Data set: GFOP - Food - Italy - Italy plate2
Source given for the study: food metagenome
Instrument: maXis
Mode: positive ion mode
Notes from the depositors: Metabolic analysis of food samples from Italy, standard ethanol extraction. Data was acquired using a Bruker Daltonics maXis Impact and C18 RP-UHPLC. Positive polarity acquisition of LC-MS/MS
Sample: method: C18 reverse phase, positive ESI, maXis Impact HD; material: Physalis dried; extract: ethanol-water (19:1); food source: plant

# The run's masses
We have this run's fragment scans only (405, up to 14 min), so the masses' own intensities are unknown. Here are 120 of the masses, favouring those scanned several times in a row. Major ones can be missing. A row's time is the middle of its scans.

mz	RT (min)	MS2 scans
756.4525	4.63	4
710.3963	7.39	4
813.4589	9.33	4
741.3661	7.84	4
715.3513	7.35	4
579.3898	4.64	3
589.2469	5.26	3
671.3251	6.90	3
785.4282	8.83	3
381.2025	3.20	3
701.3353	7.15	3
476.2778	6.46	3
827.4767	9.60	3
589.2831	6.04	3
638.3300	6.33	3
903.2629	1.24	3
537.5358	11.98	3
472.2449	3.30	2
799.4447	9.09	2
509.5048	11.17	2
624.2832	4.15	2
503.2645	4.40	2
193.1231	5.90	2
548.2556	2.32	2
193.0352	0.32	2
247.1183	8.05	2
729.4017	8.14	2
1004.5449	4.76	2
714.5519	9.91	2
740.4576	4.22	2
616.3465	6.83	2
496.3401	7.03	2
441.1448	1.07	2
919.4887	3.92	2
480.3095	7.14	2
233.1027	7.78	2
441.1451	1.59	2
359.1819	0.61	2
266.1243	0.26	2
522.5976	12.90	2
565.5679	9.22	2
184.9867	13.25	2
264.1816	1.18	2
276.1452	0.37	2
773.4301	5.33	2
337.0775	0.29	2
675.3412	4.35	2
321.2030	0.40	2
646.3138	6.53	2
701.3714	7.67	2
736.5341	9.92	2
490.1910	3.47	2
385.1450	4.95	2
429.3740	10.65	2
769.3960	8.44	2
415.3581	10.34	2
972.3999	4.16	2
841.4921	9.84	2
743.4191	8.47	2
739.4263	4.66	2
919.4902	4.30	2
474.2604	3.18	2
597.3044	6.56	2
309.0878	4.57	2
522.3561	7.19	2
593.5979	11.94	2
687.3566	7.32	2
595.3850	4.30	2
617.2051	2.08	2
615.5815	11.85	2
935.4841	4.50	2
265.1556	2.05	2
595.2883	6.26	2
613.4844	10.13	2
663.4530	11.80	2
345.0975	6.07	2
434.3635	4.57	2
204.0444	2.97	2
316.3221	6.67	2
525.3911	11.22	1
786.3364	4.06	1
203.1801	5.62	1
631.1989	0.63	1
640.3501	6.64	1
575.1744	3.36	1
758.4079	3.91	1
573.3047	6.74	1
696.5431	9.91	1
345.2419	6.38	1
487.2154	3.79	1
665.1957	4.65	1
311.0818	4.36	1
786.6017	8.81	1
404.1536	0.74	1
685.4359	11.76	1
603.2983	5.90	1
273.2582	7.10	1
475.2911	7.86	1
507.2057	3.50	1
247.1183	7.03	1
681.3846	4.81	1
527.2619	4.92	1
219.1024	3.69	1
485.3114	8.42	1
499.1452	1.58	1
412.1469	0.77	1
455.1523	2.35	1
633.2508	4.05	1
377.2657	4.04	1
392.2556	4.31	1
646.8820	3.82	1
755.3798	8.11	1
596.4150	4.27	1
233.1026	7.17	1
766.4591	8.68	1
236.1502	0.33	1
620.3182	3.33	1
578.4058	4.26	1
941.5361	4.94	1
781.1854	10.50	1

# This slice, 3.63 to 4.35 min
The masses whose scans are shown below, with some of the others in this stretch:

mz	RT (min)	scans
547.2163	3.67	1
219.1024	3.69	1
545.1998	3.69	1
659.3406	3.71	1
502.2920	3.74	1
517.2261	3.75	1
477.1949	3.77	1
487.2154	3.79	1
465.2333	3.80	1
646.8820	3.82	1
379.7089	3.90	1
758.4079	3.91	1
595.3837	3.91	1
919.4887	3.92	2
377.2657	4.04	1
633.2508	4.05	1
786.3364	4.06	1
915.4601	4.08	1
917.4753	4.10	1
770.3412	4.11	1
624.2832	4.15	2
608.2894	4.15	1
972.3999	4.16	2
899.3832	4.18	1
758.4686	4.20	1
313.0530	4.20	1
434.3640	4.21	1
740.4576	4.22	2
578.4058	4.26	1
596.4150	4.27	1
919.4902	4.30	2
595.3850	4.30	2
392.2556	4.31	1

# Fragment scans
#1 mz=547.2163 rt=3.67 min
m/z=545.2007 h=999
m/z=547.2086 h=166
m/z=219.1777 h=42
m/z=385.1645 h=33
Ion formula probably C26H36NaO11+.

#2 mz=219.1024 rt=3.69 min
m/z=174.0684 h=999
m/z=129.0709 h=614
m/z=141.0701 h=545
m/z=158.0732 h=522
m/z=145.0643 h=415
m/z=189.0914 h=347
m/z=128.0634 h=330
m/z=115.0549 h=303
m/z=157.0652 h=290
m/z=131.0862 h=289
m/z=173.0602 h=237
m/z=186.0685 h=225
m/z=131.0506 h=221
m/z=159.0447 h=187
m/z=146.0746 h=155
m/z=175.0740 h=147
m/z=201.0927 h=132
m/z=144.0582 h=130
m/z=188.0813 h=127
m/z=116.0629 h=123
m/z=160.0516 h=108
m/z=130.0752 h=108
Composition C13H15O3+; not identified further.
Peak assignments:
m/z 201.0927 C13H13O2+
m/z 189.0914 C12H13O2+
m/z 186.0685 C12H10O2+•
m/z 174.0684 C11H10O2+•
m/z 173.0602 C11H9O2+
m/z 159.0447 C10H7O2+
m/z 158.0732 C11H10O+•
m/z 157.0652 C11H9O+
m/z 144.0582 C10H8O+•
m/z 141.0701 C11H9+
m/z 131.0862 C10H11+
m/z 131.0506 C9H7O+
m/z 129.0709 C10H9+
m/z 128.0634 C10H8+•
m/z 116.0629 C9H8+•
m/z 115.0549 C9H7+

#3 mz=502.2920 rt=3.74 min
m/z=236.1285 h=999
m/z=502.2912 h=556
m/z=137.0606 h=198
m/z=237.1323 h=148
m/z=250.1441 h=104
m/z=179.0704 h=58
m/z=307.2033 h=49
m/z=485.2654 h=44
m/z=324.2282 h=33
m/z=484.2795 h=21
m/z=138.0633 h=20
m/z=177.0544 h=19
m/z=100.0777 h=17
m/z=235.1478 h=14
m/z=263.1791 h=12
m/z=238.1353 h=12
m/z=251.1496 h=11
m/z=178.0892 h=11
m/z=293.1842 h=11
Likely formula C27H39N3O6 ([M+H]+, ion C27H40N3O6+). Class: Phenols.
Structure candidates for C27H39N3O6 [M+H]+, most likely first:
COc1cc(CCC(=O)NCCCCNCCCNC(=O)CCc2ccc(O)c(OC)c2)ccc1O (in silico): 16%
COc1ccc(CCC(=O)NCCCCNCCCNC(=O)CCc2ccc(OC)c(O)c2)cc1O (in silico): 3%
something else: 81%
Peak assignments:
m/z 502.2912 C27H40N3O6+ precursor
m/z 485.2654 C27H37N2O6+
m/z 307.2033 C17H27N2O3+
m/z 250.1441 C14H20NO3+
m/z 236.1285 C13H18NO3+
m/z 179.0704 C10H11O3+
m/z 137.0606 C8H9O2+

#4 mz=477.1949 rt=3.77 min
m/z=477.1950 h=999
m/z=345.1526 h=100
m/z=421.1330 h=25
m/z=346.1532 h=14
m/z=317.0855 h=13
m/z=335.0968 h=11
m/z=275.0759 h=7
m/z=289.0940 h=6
Composition C19H34NaO12+; not identified further.
Structure candidates for C19H34O12 [M+Na]+, most likely first:
O=C(O)CCCCCCCOC1OC(COC2OC(CO)C(O)C2O)C(O)C(O)C1O (in silico): 12%
Butyl (S)-3-hydroxybutyrate [arabinosyl-(1->6)-glucoside], CCCCOC(=O)CC(C)OC1OC(COC2OCC(O)C(O)C2O)C(O)C(O)C1O: 10%
O=C(O)CCCCCCCOC1OC(COC2OCC(O)C(O)C2O)C(O)C(O)C1O (in silico): 4%
something else: 74%
Peak assignments:
m/z 477.1950 C19H34NaO12+ precursor
m/z 421.1330 C15H26NaO12+
m/z 345.1526 C14H26NaO8+
m/z 335.0968 C11H20NaO10+
m/z 317.0855 C11H18NaO9+
m/z 289.0940 C12H17O8+
m/z 275.0759 C9H16NaO8+

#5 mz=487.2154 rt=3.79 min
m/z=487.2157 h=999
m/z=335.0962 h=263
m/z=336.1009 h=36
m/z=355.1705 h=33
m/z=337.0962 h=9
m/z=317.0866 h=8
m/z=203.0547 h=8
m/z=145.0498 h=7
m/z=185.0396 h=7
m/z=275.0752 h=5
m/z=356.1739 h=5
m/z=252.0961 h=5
Likely formula C21H36O11 ([M+Na]+, ion C21H36NaO11+).
Peak assignments:
m/z 487.2157 C21H36NaO11+ precursor
m/z 335.0962 C11H20NaO10+

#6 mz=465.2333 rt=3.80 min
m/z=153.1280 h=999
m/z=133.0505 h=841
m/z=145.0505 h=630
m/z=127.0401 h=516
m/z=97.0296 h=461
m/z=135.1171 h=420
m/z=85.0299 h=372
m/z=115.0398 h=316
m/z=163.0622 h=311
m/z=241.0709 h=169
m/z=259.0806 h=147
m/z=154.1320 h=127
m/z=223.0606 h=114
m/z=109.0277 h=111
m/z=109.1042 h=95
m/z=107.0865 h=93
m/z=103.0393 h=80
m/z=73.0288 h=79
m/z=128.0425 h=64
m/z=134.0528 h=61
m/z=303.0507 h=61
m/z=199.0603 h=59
Elutes with scan 5, and the two masses fit one molecule, C21H36O11, as [M+Na]+ there and [M+H]+ here. So this ion is probably C21H37O11+.
Peak assignments:
m/z 241.0709 C11H13O6+
m/z 223.0606 C11H11O5+
m/z 199.0603 C9H11O5+
m/z 153.1280 C10H17O+
m/z 145.0505 C6H9O4+
m/z 135.1171 C10H15+
m/z 133.0505 C5H9O4+
m/z 127.0401 C6H7O3+
m/z 115.0398 C5H7O3+
m/z 107.0865 C8H11+
m/z 103.0393 C4H7O3+
m/z 97.0296 C5H5O2+
m/z 73.0288 C3H5O2+

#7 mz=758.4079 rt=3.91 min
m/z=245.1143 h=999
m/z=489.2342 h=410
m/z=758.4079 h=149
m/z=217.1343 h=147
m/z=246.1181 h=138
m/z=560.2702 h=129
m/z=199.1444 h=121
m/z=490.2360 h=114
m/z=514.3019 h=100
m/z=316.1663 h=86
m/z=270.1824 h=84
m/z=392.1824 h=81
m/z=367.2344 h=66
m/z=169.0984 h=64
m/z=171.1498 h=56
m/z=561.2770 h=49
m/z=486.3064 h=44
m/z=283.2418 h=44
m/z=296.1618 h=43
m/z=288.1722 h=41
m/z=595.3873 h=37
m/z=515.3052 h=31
Likely formula C37H55N7O10 ([M+H]+, ion C37H56N7O10+). Class: Carboxylic acids and derivatives.
Structure candidates for C37H55N7O10 [M+H]+, most likely first:
CC(NC(=O)C(NC(=O)C(N)C(C)C)C(C)C)C(=O)N1CCCC1C(=O)NC(Cc1ccccc1)C(=O)N1CCCC1C(=O)NC(CCC(=O)O)C(=O)O (in silico): 12%
something else: 88%
Peak assignments:
m/z 758.4079 C37H56N7O10+ precursor
m/z 560.2702 C22H38N7O10+
m/z 489.2342 C19H33N6O9+
m/z 296.1618 C14H22N3O4+
m/z 288.1722 C16H22N3O2+
m/z 270.1824 C13H24N3O3+
m/z 245.1143 C10H17N2O5+
m/z 217.1343 C13H17N2O+
m/z 199.1444 C10H19N2O2+
m/z 171.1498 C9H19N2O+
m/z 169.0984 C8H13N2O2+

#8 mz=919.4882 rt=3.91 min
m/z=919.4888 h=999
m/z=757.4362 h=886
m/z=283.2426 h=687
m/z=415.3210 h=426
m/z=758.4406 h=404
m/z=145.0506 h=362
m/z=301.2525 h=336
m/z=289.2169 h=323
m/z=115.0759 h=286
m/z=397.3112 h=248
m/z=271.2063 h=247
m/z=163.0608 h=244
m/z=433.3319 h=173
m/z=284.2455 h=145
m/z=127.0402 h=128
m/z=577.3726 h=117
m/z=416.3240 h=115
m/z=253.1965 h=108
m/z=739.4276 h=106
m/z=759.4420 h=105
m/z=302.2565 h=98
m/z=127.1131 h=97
Losses from the precursor: C6H10O5 to 757.4362, C6H12O6 to 739.4276. By mass alone: 127.1131 C8H15O+, 127.0402 C6H7O3+.

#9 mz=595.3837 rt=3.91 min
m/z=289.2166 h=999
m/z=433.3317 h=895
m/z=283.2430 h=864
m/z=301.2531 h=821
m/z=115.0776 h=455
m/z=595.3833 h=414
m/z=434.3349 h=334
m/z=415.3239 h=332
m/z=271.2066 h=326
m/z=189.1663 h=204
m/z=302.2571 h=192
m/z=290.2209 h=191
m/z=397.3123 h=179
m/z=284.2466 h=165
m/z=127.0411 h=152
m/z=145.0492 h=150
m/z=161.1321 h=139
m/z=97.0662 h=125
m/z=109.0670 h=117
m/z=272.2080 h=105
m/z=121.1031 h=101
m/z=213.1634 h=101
Losses from the precursor: C6H10O5 to 433.3317.

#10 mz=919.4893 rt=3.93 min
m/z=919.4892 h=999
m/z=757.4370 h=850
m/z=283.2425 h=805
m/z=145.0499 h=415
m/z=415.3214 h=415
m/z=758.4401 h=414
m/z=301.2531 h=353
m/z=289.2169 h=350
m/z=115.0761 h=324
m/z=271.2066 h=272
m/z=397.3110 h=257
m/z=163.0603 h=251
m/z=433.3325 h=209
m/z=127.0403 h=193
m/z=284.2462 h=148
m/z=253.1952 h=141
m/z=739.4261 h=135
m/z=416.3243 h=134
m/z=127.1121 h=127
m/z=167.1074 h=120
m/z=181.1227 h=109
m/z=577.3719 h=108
Likely formula C45H74O19 ([M+H]+, ion C45H75O19+). Class: Steroids and steroid derivatives.
Peak assignments:
m/z 919.4892 C45H75O19+ precursor
m/z 433.3325 C27H45O4+
m/z 415.3214 C27H43O3+
m/z 397.3110 C27H41O2+
m/z 301.2531 C21H33O+
m/z 289.2169 C19H29O2+
m/z 283.2425 C21H31+
m/z 271.2066 C19H27O+
m/z 253.1952 C19H25+
m/z 181.1227 C11H17O2+
m/z 167.1074 C10H15O2+
m/z 163.0603 C6H11O5+
m/z 145.0499 C6H9O4+
m/z 127.1121 C8H15O+
m/z 127.0403 C6H7O3+
m/z 115.0761 C6H11O2+

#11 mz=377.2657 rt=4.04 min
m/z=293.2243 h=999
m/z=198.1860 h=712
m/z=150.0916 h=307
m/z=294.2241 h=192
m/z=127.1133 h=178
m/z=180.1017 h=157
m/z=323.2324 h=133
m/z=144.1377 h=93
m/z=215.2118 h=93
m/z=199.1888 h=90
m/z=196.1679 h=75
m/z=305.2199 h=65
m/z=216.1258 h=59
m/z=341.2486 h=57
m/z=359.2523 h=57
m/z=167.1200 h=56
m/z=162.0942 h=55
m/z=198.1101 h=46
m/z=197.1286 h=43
Ranked ion formulas (unconfirmed): C18H37N2O6+, score 0.61. The first would be C18H36N2O6 as [M+H]+. If C18H37N2O6+: assigned ions: 293.2243 C17H29N2O2+, 198.1860 C12H24NO+, 197.1286 C10H17N2O2+, 150.0916 C9H12NO+, 127.1133 C8H15O+.

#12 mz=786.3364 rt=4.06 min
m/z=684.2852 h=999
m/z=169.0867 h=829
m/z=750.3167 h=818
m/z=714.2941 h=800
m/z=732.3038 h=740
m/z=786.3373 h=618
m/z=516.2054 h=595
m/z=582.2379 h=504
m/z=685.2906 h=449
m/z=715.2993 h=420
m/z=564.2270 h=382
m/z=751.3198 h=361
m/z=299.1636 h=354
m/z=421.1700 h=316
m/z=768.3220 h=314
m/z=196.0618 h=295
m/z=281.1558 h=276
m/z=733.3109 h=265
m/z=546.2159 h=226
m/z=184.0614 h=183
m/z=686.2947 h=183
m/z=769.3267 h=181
Losses from the precursor: 2 H2O to 750.3167.

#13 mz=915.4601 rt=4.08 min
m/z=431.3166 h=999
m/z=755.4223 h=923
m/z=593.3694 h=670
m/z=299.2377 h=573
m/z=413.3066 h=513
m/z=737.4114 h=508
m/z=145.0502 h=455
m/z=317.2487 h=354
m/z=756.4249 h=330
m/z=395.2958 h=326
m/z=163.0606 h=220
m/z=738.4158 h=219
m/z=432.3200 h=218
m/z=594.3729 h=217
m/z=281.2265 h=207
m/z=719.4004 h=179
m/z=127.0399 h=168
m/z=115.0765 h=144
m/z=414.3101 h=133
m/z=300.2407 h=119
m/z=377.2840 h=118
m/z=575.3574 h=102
Likely formula C45H70O19 ([M+H]+, ion C45H71O19+). Class: Steroids and steroid derivatives.
Peak assignments:
m/z 755.4223 C39H63O14+
m/z 737.4114 C39H61O13+
m/z 593.3694 C33H53O9+
m/z 431.3166 C27H43O4+
m/z 413.3066 C27H41O3+
m/z 395.2958 C27H39O2+
m/z 317.2487 C21H33O2+
m/z 299.2377 C21H31O+
m/z 163.0606 C6H11O5+
m/z 145.0502 C6H9O4+
m/z 127.0399 C6H7O3+
m/z 115.0765 C6H11O2+

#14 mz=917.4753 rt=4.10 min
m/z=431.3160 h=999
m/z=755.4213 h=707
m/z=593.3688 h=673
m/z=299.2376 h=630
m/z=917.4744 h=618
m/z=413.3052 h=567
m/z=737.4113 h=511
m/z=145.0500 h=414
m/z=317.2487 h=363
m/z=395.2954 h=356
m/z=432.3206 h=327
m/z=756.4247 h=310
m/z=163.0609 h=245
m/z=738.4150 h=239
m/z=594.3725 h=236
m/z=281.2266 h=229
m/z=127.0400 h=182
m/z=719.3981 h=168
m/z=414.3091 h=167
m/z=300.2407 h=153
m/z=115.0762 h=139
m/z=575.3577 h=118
Likely formula C45H72O19 ([M+H]+, ion C45H73O19+).
Peak assignments:
m/z 917.4744 C45H73O19+ precursor
m/z 737.4113 C39H61O13+
m/z 593.3688 C33H53O9+
m/z 431.3160 C27H43O4+
m/z 413.3052 C27H41O3+
m/z 395.2954 C27H39O2+
m/z 317.2487 C21H33O2+
m/z 299.2376 C21H31O+
m/z 281.2266 C21H29+
m/z 163.0609 C6H11O5+
m/z 145.0500 C6H9O4+
m/z 127.0400 C6H7O3+
m/z 115.0762 C6H11O2+

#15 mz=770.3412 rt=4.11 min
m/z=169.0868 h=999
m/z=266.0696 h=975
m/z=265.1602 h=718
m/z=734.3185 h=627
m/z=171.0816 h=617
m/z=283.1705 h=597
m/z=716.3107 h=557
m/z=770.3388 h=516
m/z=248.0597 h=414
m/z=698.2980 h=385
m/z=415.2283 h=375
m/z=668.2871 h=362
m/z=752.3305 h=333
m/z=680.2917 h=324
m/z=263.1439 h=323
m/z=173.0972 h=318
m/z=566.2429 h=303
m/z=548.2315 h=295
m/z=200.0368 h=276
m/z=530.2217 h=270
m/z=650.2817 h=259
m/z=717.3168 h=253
Losses from the precursor: 3 H2O to 716.3107.

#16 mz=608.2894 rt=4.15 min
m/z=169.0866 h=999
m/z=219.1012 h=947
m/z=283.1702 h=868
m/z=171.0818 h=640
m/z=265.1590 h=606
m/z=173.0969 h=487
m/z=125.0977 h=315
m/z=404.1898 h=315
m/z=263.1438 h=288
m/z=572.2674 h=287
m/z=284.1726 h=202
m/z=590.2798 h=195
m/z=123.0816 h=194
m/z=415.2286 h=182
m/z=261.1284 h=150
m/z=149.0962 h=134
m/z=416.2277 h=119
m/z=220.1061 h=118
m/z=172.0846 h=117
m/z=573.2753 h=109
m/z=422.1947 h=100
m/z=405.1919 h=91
Losses from the precursor: H2O to 590.2798. By mass alone: 123.0816 C8H11O+.

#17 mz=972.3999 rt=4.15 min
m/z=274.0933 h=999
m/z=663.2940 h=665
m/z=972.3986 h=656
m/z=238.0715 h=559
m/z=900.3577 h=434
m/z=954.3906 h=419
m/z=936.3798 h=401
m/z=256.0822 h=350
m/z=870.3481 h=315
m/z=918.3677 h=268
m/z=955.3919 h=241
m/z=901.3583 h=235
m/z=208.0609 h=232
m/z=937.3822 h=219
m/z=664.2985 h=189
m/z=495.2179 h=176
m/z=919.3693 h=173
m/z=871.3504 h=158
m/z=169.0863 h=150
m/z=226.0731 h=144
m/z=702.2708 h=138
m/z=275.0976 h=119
Losses from the precursor: H2O to 954.3906, 2 H2O to 936.3798.

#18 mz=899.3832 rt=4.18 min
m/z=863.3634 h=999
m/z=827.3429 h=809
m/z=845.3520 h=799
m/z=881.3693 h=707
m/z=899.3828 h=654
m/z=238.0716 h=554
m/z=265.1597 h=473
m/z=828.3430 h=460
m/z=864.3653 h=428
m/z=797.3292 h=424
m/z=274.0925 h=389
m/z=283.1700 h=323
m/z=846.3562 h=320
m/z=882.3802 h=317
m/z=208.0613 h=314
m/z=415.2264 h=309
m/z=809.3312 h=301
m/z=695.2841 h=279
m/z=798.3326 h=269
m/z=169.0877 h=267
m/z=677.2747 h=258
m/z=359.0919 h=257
Losses from the precursor: 2 H2O to 863.3634, 3 H2O to 845.3520. By mass alone: 169.0877 C9H13O3+.

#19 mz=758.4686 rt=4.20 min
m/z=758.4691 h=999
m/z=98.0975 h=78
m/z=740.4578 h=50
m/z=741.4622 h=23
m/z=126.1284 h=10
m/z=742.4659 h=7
By mass alone: 126.1284 C8H16N+, 98.0975 C6H12N+.

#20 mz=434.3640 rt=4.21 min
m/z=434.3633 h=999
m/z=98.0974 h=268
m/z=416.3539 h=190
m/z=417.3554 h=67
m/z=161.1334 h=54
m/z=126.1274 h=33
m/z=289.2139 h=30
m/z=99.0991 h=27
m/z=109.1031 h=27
Likely formula C27H47NO3 ([M+H]+, ion C27H48NO3+). Class: Steroids and steroid derivatives.
Structure candidates for C27H47NO3 [M+H]+, most likely first:
CC1CCC(C(C)C2C(O)CC3C4C(O)CC5CC(O)CCC5(C)C4CCC32C)NC1: 12%
CC1CCC(C(C)C2C(O)CC3C4CCC5CC(O)CCC5(C)C4C(O)CC32C)NC1: 5%
CC1CCC(C(C)C2C(O)CC3C4CC(O)C5CC(O)CCC5(C)C4CCC32C)NC1 (in silico): 4%
something else: 79%
Peak assignments:
m/z 434.3633 C27H48NO3+ precursor
m/z 416.3539 C27H46NO2+
m/z 161.1334 C12H17+
m/z 98.0974 C6H12N+

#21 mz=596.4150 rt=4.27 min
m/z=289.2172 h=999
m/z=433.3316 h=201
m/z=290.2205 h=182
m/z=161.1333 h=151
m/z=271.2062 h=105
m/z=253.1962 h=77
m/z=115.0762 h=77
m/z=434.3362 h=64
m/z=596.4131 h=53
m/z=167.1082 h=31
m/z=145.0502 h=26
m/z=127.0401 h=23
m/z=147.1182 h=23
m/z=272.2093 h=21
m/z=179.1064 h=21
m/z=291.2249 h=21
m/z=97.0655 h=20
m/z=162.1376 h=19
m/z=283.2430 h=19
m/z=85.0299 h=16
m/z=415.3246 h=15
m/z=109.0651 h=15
By mass alone: 161.1333 C12H17+, 115.0762 C6H11O2+.

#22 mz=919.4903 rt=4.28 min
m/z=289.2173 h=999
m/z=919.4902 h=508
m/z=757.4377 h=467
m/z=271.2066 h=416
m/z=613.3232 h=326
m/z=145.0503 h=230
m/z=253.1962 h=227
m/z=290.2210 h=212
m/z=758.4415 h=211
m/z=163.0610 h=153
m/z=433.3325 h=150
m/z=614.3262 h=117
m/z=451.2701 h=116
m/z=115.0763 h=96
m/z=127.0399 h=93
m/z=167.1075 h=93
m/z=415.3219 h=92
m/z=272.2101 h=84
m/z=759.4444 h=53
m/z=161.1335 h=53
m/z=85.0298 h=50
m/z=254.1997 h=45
Composition C45H75O19+; not identified further. Class: Steroids and steroid derivatives.
Peak assignments:
m/z 919.4902 C45H75O19+ precursor
m/z 757.4377 C39H65O14+
m/z 613.3232 C31H49O12+
m/z 451.2701 C25H39O7+
m/z 433.3325 C27H45O4+
m/z 415.3219 C27H43O3+
m/z 289.2173 C19H29O2+
m/z 271.2066 C19H27O+
m/z 253.1962 C19H25+
m/z 167.1075 C10H15O2+
m/z 163.0610 C6H11O5+
m/z 161.1335 C12H17+
m/z 145.0503 C6H9O4+
m/z 127.0399 C6H7O3+
m/z 115.0763 C6H11O2+
m/z 85.0298 C4H5O2+

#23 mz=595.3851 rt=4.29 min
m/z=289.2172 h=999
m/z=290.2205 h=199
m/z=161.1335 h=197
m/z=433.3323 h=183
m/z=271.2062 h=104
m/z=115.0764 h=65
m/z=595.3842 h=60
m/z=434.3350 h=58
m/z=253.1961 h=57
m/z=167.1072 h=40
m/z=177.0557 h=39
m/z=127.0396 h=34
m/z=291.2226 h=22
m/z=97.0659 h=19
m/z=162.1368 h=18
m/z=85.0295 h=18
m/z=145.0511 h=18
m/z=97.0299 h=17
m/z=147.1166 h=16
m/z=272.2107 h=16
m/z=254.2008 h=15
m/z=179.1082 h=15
Likely formula C33H54O9 ([M+H]+, ion C33H55O9+).
Peak assignments:
m/z 595.3842 C33H55O9+ precursor
m/z 433.3323 C27H45O4+
m/z 289.2172 C19H29O2+
m/z 271.2062 C19H27O+
m/z 253.1961 C19H25+
m/z 161.1335 C12H17+
m/z 115.0764 C6H11O2+

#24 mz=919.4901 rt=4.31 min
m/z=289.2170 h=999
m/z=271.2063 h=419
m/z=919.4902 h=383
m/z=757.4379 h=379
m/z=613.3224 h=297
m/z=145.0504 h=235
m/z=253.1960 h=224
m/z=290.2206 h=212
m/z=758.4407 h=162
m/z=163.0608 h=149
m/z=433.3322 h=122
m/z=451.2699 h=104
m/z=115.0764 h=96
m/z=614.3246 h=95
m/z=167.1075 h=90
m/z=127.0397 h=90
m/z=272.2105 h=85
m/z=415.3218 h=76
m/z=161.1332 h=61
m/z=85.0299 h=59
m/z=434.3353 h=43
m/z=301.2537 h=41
Composition C45H75O19+; not identified further. Class: Steroids and steroid derivatives.
Peak assignments:
m/z 919.4902 C45H75O19+ precursor
m/z 757.4379 C39H65O14+
m/z 613.3224 C31H49O12+
m/z 451.2699 C25H39O7+
m/z 433.3322 C27H45O4+
m/z 415.3218 C27H43O3+
m/z 301.2537 C21H33O+
m/z 289.2170 C19H29O2+
m/z 271.2063 C19H27O+
m/z 253.1960 C19H25+
m/z 167.1075 C10H15O2+
m/z 163.0608 C6H11O5+
m/z 161.1332 C12H17+
m/z 145.0504 C6H9O4+
m/z 127.0397 C6H7O3+
m/z 115.0764 C6H11O2+
m/z 85.0299 C4H5O2+

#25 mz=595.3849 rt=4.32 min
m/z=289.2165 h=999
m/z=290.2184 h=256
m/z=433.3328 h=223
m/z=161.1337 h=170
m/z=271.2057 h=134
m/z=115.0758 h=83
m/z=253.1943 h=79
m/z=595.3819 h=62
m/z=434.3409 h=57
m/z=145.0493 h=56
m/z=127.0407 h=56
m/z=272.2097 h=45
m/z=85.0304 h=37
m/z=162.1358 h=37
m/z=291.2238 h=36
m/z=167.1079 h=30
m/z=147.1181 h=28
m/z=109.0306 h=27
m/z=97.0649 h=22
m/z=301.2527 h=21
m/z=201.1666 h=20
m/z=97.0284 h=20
Likely formula C33H54O9 ([M+H]+, ion C33H55O9+). Class: Steroids and steroid derivatives.
Peak assignments:
m/z 595.3819 C33H55O9+ precursor
m/z 433.3328 C27H45O4+
m/z 289.2165 C19H29O2+
m/z 161.1337 C12H17+
m/z 115.0758 C6H11O2+

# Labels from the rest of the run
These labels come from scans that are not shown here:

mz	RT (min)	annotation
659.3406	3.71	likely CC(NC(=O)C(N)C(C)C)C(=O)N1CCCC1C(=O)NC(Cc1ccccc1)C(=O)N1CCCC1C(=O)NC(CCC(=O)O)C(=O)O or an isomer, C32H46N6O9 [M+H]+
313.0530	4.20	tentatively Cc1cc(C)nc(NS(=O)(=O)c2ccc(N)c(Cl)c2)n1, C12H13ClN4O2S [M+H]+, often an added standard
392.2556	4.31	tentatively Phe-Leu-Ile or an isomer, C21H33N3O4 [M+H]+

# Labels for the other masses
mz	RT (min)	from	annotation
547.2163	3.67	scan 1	tentatively C26H36NaO11+
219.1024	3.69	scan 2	C13H15O3+
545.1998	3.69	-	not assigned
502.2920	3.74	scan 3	probably C27H39N3O6 [M+H]+
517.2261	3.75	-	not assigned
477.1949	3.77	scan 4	C19H34NaO12+
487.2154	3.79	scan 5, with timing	probably [M+Na]+ of the molecule that gives 465.2333 (C21H36O11)
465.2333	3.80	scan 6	probably C21H36O11 [M+H]+
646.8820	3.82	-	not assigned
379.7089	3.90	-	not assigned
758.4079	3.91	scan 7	probably C37H55N7O10 [M+H]+
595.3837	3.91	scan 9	not assigned
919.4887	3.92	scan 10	probably C45H74O19 [M+H]+
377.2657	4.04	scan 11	not assigned
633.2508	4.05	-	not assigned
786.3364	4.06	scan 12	not assigned
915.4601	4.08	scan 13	probably C45H70O19 [M+H]+
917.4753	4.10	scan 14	probably C45H72O19 [M+H]+
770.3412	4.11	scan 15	not assigned
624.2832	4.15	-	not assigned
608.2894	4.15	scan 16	not assigned
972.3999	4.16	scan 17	not assigned
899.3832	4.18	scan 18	not assigned
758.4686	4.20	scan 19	not assigned
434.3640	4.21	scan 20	probably C27H47NO3 [M+H]+
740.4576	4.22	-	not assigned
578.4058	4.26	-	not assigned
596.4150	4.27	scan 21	not assigned
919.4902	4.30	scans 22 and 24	C45H75O19+
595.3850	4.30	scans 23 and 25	probably C33H54O9 [M+H]+

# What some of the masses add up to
- At 3.80 min, 2 masses probably come from one molecule, C21H36O11: 465.2333 [M+H]+ and 487.2154 [M+Na]+.